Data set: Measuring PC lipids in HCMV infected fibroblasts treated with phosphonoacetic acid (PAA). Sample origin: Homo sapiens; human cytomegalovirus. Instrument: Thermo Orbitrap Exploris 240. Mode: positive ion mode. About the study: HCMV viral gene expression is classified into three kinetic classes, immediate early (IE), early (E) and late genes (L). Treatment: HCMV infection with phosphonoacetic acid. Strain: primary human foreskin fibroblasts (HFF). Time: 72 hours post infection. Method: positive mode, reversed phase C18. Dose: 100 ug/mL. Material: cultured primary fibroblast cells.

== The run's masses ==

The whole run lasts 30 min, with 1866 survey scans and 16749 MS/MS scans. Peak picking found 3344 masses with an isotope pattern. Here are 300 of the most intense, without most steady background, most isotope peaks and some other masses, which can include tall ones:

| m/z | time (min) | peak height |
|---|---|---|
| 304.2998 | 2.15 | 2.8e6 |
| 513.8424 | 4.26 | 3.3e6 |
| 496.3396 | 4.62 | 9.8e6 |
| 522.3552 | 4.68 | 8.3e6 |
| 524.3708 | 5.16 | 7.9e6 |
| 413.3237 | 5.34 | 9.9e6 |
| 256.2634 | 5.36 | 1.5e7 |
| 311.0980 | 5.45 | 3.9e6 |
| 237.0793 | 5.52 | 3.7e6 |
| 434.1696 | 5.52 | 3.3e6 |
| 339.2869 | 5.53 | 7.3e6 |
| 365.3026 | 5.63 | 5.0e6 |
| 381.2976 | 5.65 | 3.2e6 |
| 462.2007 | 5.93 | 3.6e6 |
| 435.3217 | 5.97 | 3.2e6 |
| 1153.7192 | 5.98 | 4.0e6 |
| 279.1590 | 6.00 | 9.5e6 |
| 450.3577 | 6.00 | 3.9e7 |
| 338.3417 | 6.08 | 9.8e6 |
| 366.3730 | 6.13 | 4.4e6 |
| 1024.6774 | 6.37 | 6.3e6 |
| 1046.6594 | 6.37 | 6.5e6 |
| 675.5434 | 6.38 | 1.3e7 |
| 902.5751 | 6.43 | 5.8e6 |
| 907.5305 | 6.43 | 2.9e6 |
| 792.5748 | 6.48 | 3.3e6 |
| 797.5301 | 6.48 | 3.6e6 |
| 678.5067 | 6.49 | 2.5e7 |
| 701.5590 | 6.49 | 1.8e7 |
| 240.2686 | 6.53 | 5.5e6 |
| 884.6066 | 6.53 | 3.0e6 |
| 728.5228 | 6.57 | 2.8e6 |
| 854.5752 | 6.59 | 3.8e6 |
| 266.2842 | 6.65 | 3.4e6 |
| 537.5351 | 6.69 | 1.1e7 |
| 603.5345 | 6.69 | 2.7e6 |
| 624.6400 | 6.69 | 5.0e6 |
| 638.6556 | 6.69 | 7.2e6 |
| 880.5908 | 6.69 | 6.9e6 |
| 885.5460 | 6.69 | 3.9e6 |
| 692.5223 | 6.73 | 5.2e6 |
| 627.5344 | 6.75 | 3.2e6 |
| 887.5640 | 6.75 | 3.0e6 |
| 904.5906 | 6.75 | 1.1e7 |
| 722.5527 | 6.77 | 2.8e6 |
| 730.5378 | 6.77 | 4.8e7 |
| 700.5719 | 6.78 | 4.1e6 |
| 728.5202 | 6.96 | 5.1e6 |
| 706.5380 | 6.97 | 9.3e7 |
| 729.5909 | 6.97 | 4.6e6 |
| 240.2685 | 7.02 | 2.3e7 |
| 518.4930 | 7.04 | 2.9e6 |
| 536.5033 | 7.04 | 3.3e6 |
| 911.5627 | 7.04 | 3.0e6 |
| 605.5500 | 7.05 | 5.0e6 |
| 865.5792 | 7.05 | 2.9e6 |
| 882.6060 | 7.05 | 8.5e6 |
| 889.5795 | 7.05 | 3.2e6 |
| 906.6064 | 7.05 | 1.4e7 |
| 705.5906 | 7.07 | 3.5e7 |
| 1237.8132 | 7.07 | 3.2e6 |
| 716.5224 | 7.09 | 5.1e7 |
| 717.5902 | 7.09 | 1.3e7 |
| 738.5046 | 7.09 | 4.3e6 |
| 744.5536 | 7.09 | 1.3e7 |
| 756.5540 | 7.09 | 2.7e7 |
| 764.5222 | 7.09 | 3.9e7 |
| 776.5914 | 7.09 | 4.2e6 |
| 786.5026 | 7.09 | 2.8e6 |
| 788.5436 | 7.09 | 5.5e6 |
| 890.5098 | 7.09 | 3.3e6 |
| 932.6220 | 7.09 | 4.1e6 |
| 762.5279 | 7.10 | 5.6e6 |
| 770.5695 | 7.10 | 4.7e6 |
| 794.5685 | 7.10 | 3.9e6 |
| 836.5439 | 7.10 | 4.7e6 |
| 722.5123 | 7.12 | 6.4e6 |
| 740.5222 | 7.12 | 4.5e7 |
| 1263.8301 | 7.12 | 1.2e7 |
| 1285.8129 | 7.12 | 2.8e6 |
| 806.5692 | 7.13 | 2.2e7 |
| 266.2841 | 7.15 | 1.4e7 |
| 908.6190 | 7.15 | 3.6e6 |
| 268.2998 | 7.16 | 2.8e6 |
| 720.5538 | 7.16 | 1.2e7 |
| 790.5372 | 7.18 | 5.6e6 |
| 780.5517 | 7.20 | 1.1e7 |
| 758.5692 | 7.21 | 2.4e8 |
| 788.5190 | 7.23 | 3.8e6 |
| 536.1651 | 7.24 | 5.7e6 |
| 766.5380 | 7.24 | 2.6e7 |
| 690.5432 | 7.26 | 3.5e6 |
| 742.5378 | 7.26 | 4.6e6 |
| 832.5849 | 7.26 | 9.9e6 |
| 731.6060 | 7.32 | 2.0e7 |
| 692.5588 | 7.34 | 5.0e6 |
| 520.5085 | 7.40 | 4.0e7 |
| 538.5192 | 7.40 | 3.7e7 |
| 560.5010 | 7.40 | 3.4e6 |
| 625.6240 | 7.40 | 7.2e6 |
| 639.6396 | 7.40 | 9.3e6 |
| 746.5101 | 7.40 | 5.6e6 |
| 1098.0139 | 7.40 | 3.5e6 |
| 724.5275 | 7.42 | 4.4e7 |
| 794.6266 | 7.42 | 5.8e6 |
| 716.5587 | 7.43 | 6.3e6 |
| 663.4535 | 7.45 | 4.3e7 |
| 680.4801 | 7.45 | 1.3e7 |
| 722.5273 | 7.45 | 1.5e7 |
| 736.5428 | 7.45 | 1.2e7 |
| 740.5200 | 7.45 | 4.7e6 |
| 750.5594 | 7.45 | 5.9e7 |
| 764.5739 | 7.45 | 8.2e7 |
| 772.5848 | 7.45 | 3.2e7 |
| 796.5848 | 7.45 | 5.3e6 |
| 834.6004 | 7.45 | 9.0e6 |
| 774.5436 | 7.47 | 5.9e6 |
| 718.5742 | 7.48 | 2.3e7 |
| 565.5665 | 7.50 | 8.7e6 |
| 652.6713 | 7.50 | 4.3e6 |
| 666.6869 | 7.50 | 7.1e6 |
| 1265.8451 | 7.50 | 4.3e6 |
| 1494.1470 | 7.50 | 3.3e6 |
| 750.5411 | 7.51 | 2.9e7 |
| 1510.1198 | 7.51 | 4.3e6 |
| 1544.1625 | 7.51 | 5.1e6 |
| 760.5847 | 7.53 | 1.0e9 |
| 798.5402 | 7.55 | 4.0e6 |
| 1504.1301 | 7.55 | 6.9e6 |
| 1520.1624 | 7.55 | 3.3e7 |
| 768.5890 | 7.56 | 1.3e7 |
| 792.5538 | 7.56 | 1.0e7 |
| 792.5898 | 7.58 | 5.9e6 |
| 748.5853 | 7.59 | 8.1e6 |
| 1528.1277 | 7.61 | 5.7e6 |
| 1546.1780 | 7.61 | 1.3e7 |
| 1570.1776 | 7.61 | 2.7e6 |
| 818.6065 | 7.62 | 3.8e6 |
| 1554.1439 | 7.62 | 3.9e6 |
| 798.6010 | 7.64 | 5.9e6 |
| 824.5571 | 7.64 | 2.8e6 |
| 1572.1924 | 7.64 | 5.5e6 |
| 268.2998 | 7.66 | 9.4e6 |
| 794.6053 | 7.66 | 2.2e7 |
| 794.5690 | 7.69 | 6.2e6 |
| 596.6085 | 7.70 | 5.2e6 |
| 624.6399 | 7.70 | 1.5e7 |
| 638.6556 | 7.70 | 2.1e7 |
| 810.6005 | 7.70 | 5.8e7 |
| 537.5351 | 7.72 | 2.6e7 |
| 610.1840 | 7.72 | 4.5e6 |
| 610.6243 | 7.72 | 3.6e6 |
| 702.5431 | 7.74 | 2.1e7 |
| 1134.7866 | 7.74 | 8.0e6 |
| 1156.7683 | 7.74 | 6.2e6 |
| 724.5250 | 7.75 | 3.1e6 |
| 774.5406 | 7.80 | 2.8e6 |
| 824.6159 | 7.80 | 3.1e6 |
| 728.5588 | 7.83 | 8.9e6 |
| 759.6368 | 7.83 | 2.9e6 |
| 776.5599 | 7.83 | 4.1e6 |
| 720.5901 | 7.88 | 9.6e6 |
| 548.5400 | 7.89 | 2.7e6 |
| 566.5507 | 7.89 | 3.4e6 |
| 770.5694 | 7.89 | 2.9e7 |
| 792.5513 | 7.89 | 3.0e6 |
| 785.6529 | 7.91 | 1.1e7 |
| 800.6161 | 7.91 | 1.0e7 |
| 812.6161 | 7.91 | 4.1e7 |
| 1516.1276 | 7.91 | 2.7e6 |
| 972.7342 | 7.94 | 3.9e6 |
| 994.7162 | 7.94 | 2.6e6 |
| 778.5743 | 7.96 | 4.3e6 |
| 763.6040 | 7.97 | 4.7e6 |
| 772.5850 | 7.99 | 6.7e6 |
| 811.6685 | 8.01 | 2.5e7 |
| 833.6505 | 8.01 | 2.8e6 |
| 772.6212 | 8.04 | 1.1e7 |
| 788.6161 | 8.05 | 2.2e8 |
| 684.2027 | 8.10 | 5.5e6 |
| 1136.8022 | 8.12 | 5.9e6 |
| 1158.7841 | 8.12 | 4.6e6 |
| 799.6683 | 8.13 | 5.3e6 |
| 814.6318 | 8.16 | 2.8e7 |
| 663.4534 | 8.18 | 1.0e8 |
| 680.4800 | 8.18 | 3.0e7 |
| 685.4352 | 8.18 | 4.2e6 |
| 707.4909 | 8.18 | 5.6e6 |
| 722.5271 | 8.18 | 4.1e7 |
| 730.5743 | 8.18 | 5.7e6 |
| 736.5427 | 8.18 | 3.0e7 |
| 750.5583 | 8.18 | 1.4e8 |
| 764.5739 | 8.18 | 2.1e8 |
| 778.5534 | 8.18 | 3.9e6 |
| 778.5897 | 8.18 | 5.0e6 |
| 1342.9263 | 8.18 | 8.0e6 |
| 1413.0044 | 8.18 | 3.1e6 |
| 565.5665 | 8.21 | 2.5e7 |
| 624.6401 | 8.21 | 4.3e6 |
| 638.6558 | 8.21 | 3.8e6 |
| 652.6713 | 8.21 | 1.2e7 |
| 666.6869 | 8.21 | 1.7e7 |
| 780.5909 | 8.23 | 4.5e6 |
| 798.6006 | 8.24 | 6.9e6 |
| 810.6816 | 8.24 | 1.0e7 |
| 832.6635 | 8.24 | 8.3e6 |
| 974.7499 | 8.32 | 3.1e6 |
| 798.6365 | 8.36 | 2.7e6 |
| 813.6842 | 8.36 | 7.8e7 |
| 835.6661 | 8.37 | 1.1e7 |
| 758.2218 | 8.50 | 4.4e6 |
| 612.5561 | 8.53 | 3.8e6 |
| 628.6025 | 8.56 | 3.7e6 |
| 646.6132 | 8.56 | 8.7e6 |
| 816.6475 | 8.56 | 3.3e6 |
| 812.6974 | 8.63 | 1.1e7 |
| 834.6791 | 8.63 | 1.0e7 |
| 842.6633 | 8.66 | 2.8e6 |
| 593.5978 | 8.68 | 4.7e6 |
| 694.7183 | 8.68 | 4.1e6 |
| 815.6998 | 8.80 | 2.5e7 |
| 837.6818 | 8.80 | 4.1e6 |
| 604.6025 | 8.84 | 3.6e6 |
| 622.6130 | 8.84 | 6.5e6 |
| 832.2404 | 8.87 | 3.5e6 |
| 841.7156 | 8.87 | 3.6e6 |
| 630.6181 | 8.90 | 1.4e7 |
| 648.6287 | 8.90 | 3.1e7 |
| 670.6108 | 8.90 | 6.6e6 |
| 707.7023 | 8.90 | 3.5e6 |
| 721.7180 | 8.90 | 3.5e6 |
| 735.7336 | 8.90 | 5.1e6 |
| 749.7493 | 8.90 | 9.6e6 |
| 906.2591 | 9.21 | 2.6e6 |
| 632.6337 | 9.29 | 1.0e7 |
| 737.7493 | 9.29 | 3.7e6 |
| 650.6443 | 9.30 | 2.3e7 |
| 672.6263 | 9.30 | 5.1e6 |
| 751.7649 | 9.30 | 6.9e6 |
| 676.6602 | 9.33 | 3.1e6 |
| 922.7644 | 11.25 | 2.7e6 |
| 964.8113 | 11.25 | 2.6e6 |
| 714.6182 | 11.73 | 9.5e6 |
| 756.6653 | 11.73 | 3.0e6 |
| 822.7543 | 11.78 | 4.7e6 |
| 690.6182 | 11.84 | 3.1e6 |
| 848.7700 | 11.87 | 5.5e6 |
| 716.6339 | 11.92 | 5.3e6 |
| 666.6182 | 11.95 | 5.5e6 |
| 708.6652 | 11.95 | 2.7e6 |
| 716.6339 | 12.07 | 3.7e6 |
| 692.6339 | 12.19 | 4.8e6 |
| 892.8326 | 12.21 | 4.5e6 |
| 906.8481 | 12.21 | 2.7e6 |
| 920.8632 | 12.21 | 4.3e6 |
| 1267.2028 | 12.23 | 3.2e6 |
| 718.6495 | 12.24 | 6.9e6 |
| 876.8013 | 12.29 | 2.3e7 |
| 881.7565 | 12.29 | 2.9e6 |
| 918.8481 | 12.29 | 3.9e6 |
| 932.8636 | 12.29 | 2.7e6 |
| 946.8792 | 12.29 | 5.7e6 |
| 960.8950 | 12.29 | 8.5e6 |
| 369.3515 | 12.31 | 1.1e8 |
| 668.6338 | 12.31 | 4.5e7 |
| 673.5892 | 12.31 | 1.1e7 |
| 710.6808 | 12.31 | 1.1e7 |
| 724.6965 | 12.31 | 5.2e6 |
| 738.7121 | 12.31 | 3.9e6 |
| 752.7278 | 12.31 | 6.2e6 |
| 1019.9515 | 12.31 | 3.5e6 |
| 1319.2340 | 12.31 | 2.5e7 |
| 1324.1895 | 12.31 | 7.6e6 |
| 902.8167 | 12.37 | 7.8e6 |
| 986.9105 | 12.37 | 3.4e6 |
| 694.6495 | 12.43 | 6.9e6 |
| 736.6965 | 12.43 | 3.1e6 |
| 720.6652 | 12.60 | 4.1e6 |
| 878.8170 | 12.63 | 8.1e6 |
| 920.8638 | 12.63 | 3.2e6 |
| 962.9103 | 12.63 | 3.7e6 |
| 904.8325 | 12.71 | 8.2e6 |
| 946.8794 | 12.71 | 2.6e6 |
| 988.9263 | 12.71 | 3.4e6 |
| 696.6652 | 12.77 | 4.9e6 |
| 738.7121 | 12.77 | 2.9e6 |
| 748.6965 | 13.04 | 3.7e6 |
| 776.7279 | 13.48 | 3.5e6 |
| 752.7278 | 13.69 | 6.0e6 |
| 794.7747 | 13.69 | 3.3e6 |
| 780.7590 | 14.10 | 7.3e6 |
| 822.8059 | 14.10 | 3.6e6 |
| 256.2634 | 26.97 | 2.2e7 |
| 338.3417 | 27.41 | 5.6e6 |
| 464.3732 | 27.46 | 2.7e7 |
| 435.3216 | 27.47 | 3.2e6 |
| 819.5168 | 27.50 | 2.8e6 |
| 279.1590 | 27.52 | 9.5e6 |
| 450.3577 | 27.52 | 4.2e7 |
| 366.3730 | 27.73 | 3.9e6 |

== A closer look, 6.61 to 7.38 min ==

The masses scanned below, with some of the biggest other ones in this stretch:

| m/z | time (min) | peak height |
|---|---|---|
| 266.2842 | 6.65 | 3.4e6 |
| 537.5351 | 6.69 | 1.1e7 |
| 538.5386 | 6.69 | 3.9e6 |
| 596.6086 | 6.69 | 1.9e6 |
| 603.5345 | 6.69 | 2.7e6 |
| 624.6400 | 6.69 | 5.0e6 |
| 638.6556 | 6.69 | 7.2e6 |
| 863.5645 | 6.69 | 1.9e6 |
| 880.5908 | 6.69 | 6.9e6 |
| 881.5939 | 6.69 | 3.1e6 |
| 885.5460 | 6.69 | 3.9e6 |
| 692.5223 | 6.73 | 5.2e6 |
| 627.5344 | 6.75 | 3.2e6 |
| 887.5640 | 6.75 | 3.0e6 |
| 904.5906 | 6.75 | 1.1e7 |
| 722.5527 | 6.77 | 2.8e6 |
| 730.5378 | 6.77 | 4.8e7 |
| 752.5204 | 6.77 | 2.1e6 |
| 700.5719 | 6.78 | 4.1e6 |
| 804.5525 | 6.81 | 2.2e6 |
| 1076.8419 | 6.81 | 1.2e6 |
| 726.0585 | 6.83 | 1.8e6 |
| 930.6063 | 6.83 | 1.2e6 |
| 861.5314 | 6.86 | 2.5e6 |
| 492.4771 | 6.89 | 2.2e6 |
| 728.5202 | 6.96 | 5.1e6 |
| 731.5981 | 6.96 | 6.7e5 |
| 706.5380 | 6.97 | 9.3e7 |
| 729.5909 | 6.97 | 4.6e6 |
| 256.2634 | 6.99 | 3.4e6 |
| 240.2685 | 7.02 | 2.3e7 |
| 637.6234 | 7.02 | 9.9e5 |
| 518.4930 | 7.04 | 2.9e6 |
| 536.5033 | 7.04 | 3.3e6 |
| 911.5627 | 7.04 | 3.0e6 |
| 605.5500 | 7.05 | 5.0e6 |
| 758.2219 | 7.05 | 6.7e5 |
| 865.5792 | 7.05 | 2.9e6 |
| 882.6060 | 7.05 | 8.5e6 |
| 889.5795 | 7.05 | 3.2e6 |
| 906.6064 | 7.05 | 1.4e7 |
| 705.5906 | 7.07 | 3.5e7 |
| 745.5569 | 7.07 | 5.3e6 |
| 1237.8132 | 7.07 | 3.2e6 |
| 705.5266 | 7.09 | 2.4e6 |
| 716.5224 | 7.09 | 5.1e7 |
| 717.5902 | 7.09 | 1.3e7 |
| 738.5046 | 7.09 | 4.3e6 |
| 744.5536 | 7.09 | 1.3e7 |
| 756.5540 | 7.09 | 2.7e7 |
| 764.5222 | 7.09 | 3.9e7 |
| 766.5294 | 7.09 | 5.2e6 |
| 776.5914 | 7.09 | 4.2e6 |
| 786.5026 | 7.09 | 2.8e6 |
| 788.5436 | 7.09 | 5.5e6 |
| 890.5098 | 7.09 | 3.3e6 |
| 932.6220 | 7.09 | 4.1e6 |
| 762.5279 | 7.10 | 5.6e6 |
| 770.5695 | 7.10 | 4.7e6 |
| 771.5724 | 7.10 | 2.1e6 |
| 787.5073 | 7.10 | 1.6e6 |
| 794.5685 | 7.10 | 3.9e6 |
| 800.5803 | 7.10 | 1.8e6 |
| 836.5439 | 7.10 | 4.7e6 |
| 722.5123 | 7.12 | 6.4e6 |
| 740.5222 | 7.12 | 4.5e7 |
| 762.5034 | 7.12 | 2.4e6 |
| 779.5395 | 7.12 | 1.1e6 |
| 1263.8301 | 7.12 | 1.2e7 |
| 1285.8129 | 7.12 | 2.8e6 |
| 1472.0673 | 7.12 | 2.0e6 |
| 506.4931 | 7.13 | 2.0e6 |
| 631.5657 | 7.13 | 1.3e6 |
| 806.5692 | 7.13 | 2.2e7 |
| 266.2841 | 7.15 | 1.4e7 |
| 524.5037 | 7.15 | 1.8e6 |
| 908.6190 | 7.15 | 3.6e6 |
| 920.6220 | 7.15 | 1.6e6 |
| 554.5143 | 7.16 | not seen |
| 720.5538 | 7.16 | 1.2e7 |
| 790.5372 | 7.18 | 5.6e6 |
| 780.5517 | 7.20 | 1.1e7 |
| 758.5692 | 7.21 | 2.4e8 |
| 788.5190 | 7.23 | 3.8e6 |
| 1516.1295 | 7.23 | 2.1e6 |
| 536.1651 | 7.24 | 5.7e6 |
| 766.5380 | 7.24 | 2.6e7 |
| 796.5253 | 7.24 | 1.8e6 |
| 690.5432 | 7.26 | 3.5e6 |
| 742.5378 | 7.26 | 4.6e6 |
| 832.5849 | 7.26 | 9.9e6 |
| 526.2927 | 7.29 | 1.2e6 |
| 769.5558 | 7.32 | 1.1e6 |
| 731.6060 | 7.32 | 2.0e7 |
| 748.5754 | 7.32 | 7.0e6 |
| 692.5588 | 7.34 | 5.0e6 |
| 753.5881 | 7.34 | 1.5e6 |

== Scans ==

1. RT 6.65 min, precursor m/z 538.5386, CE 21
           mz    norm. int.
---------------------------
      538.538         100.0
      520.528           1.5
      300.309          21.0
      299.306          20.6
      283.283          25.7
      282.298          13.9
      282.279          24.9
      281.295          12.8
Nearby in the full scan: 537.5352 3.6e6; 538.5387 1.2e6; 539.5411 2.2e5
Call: Composition C34H69N2O2+; not identified further. The selected precursor is its M+1 isotope peak.

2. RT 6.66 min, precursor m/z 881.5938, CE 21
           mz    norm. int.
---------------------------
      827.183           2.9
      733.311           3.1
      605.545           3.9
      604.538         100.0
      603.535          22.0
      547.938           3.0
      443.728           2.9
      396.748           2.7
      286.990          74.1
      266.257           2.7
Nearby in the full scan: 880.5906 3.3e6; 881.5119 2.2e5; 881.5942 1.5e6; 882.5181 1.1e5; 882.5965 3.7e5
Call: Best ion formula, uncertain: C45H87NO13P+. The selected precursor is its M+1 isotope peak.

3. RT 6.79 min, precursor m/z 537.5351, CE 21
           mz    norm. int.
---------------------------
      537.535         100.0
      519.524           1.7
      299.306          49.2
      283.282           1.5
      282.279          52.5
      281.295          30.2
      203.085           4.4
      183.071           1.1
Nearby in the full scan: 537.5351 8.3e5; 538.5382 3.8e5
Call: [M+H]+ of C34H68N2O2; a weak lead is N-[2-(hexadecanoylamino)ethyl]hexadecanamide, CCCCCCCCCCCCCCCC(=O)NCCNC(=O)CCCCCCCCCCCCCCC or something close to it. Confidence 0.50. Class: Fatty Acyls.
Ranked candidates for C34H68N2O2 [M+H]+:
- N-[2-(hexadecanoylamino)ethyl]hexadecanamide, CCCCCCCCCCCCCCCC(=O)NCCNC(=O)CCCCCCCCCCCCCCC: 0.39
- none of these: 0.61
Peak formulas, by exact mass:
- 281.295 C18H37N2+
- 282.279 C18H36NO+
- 299.306 C18H39N2O+
- 537.535 precursor

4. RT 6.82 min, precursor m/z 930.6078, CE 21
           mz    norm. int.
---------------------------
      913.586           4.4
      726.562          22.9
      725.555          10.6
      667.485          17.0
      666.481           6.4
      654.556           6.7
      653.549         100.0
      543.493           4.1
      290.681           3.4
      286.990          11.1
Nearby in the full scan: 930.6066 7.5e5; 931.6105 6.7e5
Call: Best ion formula, uncertain: C49H89NO13P+. Confidence 0.80.
Peak formulas, by exact mass:
- 286.990 C9H5NO10+•
- 725.555 C42H77O9+
- 726.562 C38H81NO9P+

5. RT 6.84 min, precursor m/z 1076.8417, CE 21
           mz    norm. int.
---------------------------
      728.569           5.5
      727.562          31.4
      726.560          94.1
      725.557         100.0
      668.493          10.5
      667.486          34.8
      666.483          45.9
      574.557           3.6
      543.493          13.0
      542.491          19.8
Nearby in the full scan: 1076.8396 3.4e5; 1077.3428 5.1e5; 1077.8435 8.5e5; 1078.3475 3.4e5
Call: Likely multiply charged ion. This ion alone may not settle the call. Confidence 0.90. The spectrum may be mixed.

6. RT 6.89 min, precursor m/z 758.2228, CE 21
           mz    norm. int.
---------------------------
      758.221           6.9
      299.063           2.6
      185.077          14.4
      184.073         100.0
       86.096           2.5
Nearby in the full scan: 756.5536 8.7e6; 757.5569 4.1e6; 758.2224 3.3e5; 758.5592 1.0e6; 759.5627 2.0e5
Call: Likely siloxane background ion. A better scan would help confirm this. Confidence 0.93. The spectrum may be mixed.

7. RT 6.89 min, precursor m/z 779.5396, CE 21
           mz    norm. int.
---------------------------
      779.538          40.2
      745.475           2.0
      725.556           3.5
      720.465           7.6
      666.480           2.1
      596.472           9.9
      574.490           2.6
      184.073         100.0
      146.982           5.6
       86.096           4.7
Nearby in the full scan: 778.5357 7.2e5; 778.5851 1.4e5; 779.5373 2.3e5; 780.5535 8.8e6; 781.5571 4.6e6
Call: Probably PC 36:6, C44H76NO8P, as [M+H]+. The selected precursor is its M+1 isotope peak. Confidence 0.75.

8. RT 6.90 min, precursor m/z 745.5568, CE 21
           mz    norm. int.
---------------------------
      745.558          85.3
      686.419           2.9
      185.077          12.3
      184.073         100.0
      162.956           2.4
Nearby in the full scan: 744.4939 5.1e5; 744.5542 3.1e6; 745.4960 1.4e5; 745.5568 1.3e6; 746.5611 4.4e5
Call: Best ion formula, uncertain: C41H79NO8P+.

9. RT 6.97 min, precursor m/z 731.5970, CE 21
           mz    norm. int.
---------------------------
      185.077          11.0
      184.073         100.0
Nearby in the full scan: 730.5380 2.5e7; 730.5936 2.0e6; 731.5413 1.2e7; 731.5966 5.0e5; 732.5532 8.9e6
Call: A weak lead: SM 36:2;O2, C41H81N2O6P, [M+H]+. The selected precursor is its M+2 isotope peak. Confidence 0.59. The spectrum may be mixed.

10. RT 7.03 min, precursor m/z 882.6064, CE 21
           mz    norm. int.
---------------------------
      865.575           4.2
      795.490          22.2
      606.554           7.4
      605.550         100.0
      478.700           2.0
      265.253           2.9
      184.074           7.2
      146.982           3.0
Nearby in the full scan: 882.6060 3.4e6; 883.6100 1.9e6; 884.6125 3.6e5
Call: Likely formula C45H85O13P ([M+NH4]+, ion C45H89NO13P+). Confidence 0.82. Class: Glycerophospholipids.
Peak formulas, by exact mass:
- 184.074 C5H15NO4P+
- 605.550 C39H73O4+

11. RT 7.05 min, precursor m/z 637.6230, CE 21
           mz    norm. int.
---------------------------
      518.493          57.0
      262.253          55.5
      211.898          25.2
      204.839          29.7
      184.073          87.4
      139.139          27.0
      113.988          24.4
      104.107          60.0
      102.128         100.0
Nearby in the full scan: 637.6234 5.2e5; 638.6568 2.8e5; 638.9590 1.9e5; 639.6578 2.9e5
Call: Not annotated.

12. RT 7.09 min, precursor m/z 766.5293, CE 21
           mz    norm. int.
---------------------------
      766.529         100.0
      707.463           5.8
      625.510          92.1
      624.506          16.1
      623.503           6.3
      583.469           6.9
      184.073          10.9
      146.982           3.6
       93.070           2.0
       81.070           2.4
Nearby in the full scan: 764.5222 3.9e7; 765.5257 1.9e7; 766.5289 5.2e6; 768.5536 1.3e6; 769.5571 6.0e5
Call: Best ion formula, uncertain: C43H75NO8P+. The selected precursor is its M+2 isotope peak. Confidence 0.77.

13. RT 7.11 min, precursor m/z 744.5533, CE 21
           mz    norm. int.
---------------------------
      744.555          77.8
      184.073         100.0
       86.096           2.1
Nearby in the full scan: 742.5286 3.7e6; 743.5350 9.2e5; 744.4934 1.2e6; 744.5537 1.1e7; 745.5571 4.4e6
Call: Likely formula C41H78NO8P ([M+H]+, ion C41H79NO8P+). Confidence 1.00. Class: Glycerophospholipids.
Peak formulas, by exact mass:
- 184.073 C5H15NO4P+
- 744.555 precursor

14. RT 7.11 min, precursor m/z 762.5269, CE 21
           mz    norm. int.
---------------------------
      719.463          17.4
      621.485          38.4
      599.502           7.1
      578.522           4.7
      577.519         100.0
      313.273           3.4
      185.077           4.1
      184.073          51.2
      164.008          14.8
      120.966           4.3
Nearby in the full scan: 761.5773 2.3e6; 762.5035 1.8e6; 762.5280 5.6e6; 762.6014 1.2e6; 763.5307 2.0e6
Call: Fragments are those of a phosphatidylserine. Mass fits PS 34:1, C40H76NO10P, as [M+H]+. Only the total of carbons and double bonds is known.
Peak formulas, by exact mass:
- 577.519 C37H69O4+
- 599.502 C39H67O4+
- 621.485 C34H70O7P+

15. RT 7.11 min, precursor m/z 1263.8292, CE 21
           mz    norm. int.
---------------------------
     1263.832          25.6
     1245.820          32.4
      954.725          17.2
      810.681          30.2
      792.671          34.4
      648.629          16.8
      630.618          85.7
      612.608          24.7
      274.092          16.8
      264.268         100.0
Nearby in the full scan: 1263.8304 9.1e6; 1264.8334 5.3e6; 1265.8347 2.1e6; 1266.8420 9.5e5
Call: Likely formula C65H118N2O21 ([M+H]+, ion C65H119N2O21+). Confidence 0.96. Class: Sphingolipids.
Ranked candidates for C65H118N2O21 [M+H]+:
- GM3 d18:1/24:1, CCCCCCCCC=CCCCCCCCCCCCCCC(=O)NC(COC1OC(CO)C(OC2OC(CO)C(O)C(OC3(C(=O)O)CC(O)C(NC(C)=O)C(C(O)C(O)CO)O3)C2O)C(O)C1O)C(O)C=CCCCCCCCCCCCCC: 0.51
- none of these: 0.49
Peak formulas, by exact mass:
- 264.268 C18H34N+
- 274.092 C11H16NO7+
- 792.671 C48H90NO7+
- 810.681 C48H92NO8+
- 954.725 C54H100NO12+
- 1245.820 C65H117N2O20+ loss of H2O
- 1263.832 precursor

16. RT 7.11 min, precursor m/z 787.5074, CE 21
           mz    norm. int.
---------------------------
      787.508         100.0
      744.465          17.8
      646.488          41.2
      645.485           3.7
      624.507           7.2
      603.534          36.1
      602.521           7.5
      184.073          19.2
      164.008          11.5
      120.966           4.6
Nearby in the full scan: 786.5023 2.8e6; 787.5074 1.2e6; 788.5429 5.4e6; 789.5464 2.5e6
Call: Composition C43H74NNaO8P+; not identified further. Confidence 0.96. Class: Glycerophospholipids. The selected precursor is its M+1 isotope peak.

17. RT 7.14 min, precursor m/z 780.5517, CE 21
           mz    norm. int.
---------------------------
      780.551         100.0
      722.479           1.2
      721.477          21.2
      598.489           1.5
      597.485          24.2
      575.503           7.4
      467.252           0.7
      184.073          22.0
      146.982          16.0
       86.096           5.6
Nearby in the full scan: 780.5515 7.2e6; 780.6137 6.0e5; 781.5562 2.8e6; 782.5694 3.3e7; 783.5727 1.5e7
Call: Composition C42H80NNaO8P+; not identified further. Confidence 0.99. Class: Glycerophospholipids.
Peak formulas, by exact mass:
- 86.096 C5H12N+
- 146.982 C2H5NaO4P+
- 575.503 C37H67O4+
- 721.477 C39H71NaO8P+ loss of C3H9N
- 780.551 precursor

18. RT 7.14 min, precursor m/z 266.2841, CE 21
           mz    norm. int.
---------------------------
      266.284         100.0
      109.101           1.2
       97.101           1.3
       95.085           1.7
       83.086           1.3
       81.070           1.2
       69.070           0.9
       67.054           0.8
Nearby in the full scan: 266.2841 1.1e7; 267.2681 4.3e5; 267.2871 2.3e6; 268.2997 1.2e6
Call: Composition C18H36N+; not identified further. Confidence 1.00.
Peak formulas, by exact mass:
- 67.054 C5H7+
- 69.070 C5H9+
- 81.070 C6H9+
- 83.086 C6H11+
- 95.085 C7H11+
- 97.101 C7H13+
- 109.101 C8H13+
- 266.284 precursor

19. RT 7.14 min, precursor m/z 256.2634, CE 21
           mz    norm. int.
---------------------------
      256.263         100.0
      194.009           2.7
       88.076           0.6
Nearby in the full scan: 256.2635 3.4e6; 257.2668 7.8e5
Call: Composition C16H34NO+; not identified further. Possibly formed in the source.

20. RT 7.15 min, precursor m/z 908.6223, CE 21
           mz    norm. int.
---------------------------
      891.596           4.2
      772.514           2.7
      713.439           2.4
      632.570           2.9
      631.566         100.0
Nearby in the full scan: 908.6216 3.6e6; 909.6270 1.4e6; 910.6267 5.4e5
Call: phosphatidylinositol; PI 38:2; C47H87O13P; [M+NH4]+. Only the total of carbons and double bonds is known.
Peak formulas, by exact mass:
- 631.566 C41H75O4+
- 891.596 C47H88O13P+ loss of NH3

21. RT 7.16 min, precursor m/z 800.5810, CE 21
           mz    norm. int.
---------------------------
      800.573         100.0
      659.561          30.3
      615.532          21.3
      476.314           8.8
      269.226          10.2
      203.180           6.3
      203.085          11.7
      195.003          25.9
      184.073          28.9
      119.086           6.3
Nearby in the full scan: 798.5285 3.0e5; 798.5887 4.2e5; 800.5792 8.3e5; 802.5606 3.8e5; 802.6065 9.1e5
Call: Losses from the precursor: C2H8NO4P to 659.561.

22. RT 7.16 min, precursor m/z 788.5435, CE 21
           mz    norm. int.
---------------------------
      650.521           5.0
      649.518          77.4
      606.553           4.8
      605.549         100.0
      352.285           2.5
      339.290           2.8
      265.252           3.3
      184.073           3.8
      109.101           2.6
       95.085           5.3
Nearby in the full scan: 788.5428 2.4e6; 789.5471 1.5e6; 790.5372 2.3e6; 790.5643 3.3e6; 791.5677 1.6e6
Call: Best ion formula, uncertain: C42H79NO10P+. Confidence 0.83. Class: Glycerophospholipids.
Peak formulas, by exact mass:
- 95.085 C7H11+
- 605.549 C39H73O4+
- 649.518 C36H74O7P+

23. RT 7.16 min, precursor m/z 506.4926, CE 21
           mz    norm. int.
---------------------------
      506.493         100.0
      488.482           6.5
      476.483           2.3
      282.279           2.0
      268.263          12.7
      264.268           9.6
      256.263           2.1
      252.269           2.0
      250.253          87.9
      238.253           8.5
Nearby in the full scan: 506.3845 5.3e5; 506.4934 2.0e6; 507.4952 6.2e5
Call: Composition C33H64NO2+; not identified further. Confidence 1.00. Class: Sphingolipids.
Peak formulas, by exact mass:
- 238.253 C16H32N+
- 250.253 C17H32N+
- 264.268 C18H34N+
- 268.263 C17H34NO+
- 488.482 C33H62NO+ loss of H2O
- 506.493 precursor

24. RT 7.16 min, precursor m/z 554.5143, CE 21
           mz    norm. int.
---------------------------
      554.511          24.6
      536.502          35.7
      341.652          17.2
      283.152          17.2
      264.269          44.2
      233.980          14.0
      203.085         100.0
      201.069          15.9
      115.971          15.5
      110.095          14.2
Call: Likely formula C34H67NO4 ([M+H]+, ion C34H68NO4+).

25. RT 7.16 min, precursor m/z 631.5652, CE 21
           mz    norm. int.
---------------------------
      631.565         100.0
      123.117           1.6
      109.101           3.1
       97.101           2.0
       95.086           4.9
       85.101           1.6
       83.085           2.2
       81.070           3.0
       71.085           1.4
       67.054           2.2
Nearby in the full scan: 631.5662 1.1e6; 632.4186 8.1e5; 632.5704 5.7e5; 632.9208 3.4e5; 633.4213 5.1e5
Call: Appears at about the same time as scan 20, which has this ion among its fragments, so it may be a piece broken off in the ion source. From this scan alone: Composition C41H75O4+; not identified further. Confidence 0.95. Class: Glycerolipids.
Peak formulas, by exact mass:
- 67.054 C5H7+
- 71.085 C5H11+
- 81.070 C6H9+
- 83.085 C6H11+
- 85.101 C6H13+
- 95.086 C7H11+
- 97.101 C7H13+
- 109.101 C8H13+
- 123.117 C9H15+
- 631.565 precursor

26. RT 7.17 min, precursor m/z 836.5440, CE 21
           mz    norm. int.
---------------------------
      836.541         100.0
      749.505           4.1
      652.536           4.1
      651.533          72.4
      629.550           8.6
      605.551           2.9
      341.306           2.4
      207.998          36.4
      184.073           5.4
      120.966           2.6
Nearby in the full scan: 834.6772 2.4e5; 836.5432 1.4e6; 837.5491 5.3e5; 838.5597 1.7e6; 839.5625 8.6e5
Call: PS 40:6, C46H78NO10P, [M+H]+; phosphatidylserine by its class-specific fragments. Only the total of carbons and double bonds is known.
Peak formulas, by exact mass:
- 629.550 C41H73O4+
- 836.541 precursor

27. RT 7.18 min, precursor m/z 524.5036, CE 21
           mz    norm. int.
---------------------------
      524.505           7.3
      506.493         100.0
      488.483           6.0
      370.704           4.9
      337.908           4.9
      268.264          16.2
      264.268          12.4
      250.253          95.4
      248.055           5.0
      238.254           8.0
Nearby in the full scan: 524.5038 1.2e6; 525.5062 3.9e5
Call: A weak lead: Cer 33:1;O2, C33H65NO3, [M+H]+. Confidence 0.51.
Peak formulas, by exact mass:
- 238.254 C16H32N+
- 250.253 C17H32N+
- 264.268 C18H34N+
- 268.264 C17H34NO+
- 488.483 C33H62NO+ loss of 2 H2O
- 506.493 C33H64NO2+ loss of H2O
- 524.505 precursor

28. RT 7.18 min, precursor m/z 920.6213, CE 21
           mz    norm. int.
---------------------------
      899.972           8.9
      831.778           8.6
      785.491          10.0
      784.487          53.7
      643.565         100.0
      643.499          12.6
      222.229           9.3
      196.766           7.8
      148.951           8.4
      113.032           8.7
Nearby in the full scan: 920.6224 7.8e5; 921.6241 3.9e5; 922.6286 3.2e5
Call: Level 3: PI 39:3 | C48H87O13P | [M+NH4]+. Only the total of carbons and double bonds is known.
Peak formulas, by exact mass:
- 643.565 C42H75O4+

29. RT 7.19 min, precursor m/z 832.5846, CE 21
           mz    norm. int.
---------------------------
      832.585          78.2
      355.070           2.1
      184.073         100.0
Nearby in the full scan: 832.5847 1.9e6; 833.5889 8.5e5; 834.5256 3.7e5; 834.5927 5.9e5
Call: Likely formula C48H82NO8P ([M+H]+, ion C48H83NO8P+). Confidence 0.98. Class: Glycerophospholipids.
Peak formulas, by exact mass:
- 184.073 C5H15NO4P+
- 832.585 precursor

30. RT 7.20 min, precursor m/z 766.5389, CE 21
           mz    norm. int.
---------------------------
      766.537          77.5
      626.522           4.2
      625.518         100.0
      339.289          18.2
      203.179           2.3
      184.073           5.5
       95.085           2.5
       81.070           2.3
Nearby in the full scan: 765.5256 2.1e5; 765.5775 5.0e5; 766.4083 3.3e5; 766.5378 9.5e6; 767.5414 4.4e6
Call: Composition C43H77NO8P+; not identified further. Confidence 1.00. Class: Glycerophospholipids.
Peak formulas, by exact mass:
- 184.073 C5H15NO4P+
- 339.289 C21H39O3+
- 625.518 C41H69O4+
- 766.537 precursor

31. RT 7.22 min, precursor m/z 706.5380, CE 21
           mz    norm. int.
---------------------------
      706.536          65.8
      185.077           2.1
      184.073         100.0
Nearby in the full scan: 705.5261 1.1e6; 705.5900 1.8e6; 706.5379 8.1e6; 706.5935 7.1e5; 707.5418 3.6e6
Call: Likely formula C38H76NO8P ([M+H]+, ion C38H77NO8P+). Confidence 0.97. Class: Glycerophospholipids.
Peak formulas, by exact mass:
- 184.073 C5H15NO4P+
- 706.536 precursor

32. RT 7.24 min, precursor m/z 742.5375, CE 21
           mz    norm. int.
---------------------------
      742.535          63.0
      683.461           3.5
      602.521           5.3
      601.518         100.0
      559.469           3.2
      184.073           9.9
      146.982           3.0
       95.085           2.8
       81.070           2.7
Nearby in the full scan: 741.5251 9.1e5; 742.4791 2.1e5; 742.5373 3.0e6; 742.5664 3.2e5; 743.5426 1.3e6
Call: Composition C41H77NO8P+; not identified further. Confidence 1.00. Class: Glycerophospholipids.
Peak formulas, by exact mass:
- 184.073 C5H15NO4P+
- 601.518 C39H69O4+
- 742.535 precursor

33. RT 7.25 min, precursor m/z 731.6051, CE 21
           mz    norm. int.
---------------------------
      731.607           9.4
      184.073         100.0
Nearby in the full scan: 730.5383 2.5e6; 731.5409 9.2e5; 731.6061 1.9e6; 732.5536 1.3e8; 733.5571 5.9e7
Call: Composition C41H84N2O6P+; not identified further. Confidence 1.00. Class: Sphingolipids.
Peak formulas, by exact mass:
- 184.073 C5H15NO4P+
- 731.607 precursor

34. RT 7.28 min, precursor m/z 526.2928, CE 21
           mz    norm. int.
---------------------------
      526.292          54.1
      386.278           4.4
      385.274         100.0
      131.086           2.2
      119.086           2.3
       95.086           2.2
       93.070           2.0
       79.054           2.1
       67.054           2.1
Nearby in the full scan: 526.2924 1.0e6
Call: Level 3: LPE 22:6 | C27H44NO7P | [M+H]+.
Peak formulas, by exact mass:
- 385.274 C25H37O3+
- 526.292 precursor

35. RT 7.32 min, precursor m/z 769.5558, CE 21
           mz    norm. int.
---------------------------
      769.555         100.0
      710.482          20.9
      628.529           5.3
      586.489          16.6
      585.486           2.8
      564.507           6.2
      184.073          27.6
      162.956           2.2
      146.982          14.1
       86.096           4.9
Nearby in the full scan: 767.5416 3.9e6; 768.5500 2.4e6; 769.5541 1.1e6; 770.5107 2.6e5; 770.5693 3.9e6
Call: Best ion formula, uncertain: C41H80NNaO8P+. The selected precursor is its M+1 isotope peak. Confidence 0.62.

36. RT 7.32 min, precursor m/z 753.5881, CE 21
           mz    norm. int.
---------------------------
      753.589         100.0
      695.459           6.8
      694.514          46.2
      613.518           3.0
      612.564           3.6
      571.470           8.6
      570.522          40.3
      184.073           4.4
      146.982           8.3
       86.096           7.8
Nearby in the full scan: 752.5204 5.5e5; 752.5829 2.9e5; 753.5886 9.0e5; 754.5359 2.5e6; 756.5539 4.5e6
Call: Composition C41H83N2NaO6P+; not identified further. Confidence 0.97. Class: Sphingolipids.
Peak formulas, by exact mass:
- 86.096 C5H12N+
- 146.982 C2H5NaO4P+
- 570.522 C36H69NNaO2+
- 694.514 C38H74NNaO6P+ loss of C3H9N
- 753.589 precursor

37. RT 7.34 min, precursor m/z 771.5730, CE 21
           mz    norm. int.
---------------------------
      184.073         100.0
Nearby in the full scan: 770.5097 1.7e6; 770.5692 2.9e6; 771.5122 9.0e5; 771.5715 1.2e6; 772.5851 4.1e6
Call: Best ion formula, uncertain: C43H81NO8P+.

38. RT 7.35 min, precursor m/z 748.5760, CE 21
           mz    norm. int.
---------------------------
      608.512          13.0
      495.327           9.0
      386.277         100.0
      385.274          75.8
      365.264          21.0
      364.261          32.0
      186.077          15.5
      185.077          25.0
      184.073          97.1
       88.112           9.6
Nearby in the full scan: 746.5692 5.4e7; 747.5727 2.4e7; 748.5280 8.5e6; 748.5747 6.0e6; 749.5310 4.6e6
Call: Best ion formula, uncertain: C41H81NO8P+. The selected precursor is its M+2 isotope peak. Confidence 0.79. The spectrum may be mixed.

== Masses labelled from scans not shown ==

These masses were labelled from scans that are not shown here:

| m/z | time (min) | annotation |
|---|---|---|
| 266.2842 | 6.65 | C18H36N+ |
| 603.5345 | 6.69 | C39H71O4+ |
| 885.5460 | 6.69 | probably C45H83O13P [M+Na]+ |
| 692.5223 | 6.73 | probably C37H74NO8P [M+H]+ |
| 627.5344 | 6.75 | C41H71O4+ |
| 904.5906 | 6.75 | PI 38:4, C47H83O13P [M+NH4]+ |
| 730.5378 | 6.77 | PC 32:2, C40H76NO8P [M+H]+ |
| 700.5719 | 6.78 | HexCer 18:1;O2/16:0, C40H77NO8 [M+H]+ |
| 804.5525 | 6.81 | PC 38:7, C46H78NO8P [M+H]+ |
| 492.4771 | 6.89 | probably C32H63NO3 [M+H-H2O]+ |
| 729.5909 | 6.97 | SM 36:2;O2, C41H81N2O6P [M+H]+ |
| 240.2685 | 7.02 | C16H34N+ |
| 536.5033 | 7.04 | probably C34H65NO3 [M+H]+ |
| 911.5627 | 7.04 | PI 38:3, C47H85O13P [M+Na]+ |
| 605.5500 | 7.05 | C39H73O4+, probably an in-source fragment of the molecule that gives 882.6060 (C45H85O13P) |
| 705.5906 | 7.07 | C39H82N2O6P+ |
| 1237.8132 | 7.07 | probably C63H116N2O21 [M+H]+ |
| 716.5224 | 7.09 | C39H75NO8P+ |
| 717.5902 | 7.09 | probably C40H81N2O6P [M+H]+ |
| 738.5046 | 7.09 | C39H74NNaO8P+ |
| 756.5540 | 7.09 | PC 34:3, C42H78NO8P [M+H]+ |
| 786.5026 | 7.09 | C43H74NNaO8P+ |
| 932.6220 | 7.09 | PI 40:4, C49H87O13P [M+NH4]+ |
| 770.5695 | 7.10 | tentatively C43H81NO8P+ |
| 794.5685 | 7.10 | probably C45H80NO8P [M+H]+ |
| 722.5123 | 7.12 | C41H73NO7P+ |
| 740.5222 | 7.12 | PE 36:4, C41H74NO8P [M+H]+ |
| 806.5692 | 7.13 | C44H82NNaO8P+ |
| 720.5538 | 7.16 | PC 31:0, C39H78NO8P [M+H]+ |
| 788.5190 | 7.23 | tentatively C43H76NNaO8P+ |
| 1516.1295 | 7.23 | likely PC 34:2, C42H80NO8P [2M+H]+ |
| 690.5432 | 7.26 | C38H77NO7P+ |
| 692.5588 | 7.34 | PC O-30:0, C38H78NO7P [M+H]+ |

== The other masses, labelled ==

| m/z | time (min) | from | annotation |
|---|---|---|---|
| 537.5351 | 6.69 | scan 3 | tentatively N-[2-(hexadecanoylamino)ethyl]hexadecanamide or an isomer, C34H68N2O2 [M+H]+, usually a lab contaminant |
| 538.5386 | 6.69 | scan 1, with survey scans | probably an isotope peak of 537.5351 |
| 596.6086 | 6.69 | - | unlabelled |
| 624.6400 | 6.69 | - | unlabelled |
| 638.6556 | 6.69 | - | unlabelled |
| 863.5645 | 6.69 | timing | probably [M+H]+ of the molecule that gives 885.5460 (C45H83O13P) |
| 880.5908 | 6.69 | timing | probably [M+NH4]+ of the molecule that gives 885.5460 (C45H83O13P) |
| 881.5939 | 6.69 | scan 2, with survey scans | probably an isotope peak of 880.5908 |
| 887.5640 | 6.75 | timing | probably [M+H]+ of the molecule that gives 904.5906 (PI 38:4) |
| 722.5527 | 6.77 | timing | probably [M+Na]+ of the molecule that gives 700.5719 (HexCer 18:1;O2/16:0) |
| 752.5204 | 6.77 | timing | probably [M+Na]+ of the molecule that gives 730.5378 (PC 32:2) |
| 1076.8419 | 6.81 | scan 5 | probably a multiply charged ion |
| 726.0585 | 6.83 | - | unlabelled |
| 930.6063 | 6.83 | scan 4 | tentatively C49H89NO13P+ |
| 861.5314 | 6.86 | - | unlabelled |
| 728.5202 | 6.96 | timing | probably [M+Na]+ of the molecule that gives 706.5380 (C38H76NO8P) |
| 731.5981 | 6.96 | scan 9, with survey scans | probably an isotope peak of 729.5909 |
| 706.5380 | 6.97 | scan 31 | probably C38H76NO8P [M+H]+ |
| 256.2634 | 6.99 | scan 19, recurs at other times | probably C16H34NO+ (perhaps background, or a peak's tail) |
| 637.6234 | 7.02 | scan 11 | unlabelled |
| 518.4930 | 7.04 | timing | probably [M+H-H2O]+ of the molecule that gives 536.5033 (C34H65NO3) |
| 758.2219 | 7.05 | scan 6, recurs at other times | probably a siloxane background ion (perhaps background, or a peak's tail) |
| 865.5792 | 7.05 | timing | probably [M+H]+ of the molecule that gives 882.6060 (C45H85O13P) |
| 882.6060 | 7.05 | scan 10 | probably C45H85O13P [M+NH4]+ |
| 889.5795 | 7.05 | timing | probably [M+H]+ of the molecule that gives 911.5627 (PI 38:3) |
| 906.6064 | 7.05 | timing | probably [M+NH4]+ of the molecule that gives 911.5627 (PI 38:3) |
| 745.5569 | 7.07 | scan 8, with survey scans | probably an isotope peak of 744.5536 |
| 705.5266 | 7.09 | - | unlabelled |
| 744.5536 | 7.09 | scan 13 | probably C41H78NO8P [M+H]+ |
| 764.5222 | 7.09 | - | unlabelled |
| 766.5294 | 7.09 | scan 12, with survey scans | probably an isotope peak of 764.5222 |
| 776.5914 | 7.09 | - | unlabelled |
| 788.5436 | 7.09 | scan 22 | tentatively C42H79NO10P+ |
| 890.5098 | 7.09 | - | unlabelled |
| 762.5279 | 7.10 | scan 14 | PS 34:1, C40H76NO10P [M+H]+ |
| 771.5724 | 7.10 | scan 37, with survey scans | probably an isotope peak of 770.5695 |
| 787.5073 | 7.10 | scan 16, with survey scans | probably an isotope peak of 786.5026 |
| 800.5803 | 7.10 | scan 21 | unlabelled |
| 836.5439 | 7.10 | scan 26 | PS 40:6, C46H78NO10P [M+H]+ |
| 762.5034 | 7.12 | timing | probably [M+Na]+ of the molecule that gives 740.5222 (PE 36:4) |
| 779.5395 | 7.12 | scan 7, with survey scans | probably an isotope peak of 778.5359 |
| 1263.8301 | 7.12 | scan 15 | probably C65H118N2O21 [M+H]+ |
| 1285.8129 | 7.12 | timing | probably [M+Na]+ of the molecule that gives 1263.8301 (C65H118N2O21) |
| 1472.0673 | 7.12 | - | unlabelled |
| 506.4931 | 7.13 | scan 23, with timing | probably [M+H-H2O]+ of the molecule that gives 524.5037 (tentatively Cer 33:1;O2) |
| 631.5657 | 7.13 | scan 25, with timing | C41H75O4+, probably an in-source fragment of the molecule that gives 908.6190 (PI 38:2) |
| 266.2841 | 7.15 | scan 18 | C18H36N+ |
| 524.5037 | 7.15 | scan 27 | tentatively Cer 33:1;O2, C33H65NO3 [M+H]+ |
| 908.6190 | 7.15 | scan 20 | PI 38:2, C47H87O13P [M+NH4]+ |
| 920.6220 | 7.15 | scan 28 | PI 39:3, C48H87O13P [M+NH4]+ |
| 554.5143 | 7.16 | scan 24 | probably C34H67NO4 [M+H]+ (not in the survey scan, so doubtful) |
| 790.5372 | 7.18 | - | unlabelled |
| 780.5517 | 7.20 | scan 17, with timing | probably [M+Na]+ of the molecule that gives 1516.1295 (likely PC 34:2) |
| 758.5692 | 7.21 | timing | probably [M+H]+ of the molecule that gives 1516.1295 (likely PC 34:2) |
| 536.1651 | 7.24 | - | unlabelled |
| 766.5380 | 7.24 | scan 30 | C43H77NO8P+ |
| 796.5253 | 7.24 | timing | probably [M+K]+ of the molecule that gives 1516.1295 (likely PC 34:2) |
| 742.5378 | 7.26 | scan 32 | C41H77NO8P+ |
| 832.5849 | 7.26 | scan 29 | probably C48H82NO8P [M+H]+ |
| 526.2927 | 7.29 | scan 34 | LPE 22:6, C27H44NO7P [M+H]+ |
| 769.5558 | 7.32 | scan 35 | perhaps an isotope peak of C41H80NNaO8P+ |
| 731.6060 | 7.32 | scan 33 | C41H84N2O6P+ |
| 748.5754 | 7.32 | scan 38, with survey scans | probably an isotope peak of 746.5692 |
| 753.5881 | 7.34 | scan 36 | C41H83N2NaO6P+ |

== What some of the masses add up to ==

- At 6.69 min, 3 masses probably come from one molecule, C45H83O13P: 885.5460 [M+Na]+, 863.5645 [M+H]+ and 880.5908 [M+NH4]+.
- At 6.75 min, 2 masses probably come from one molecule, PI 38:4 (C47H83O13P): 904.5906 [M+NH4]+ and 887.5640 [M+H]+.
- At 6.77 min, 2 masses probably come from one molecule, PC 32:2 (C40H76NO8P): 730.5378 [M+H]+ and 752.5204 [M+Na]+.
- At 6.78 min, 2 masses probably come from one molecule, HexCer 18:1;O2/16:0 (C40H77NO8): 700.5719 [M+H]+ and 722.5527 [M+Na]+.
- At 6.97 min, 2 masses probably come from one molecule, C38H76NO8P: 706.5380 [M+H]+ and 728.5202 [M+Na]+.
- At 7.04 min, 3 masses probably come from one molecule, PI 38:3 (C47H85O13P): 911.5627 [M+Na]+, 889.5795 [M+H]+ and 906.6064 [M+NH4]+.
- At 7.04 min, 2 masses probably come from one molecule, C34H65NO3: 536.5033 [M+H]+ and 518.4930 [M+H-H2O]+.
- At 7.05 min, 3 masses probably come from one molecule, C45H85O13P: 882.6060 [M+NH4]+, 865.5792 [M+H]+ and 605.5500 fragment.
- At 7.12 min, 2 masses probably come from one molecule, PE 36:4 (C41H74NO8P): 740.5222 [M+H]+ and 762.5034 [M+Na]+.
- At 7.12 min, 2 masses probably come from one molecule, C65H118N2O21: 1263.8301 [M+H]+ and 1285.8129 [M+Na]+.
- At 7.15 min, 2 masses probably come from one molecule, PI 38:2 (C47H87O13P): 908.6190 [M+NH4]+ and 631.5657 fragment.
- At 7.15 min, 2 masses probably come from one molecule, tentatively Cer 33:1;O2 (C33H65NO3): 524.5037 [M+H]+ and 506.4931 [M+H-H2O]+.
- At 7.23 min, 4 masses probably come from one molecule, likely PC 34:2 (C42H80NO8P): 1516.1295 [2M+H]+, 758.5692 [M+H]+, 780.5517 [M+Na]+ and 796.5253 [M+K]+.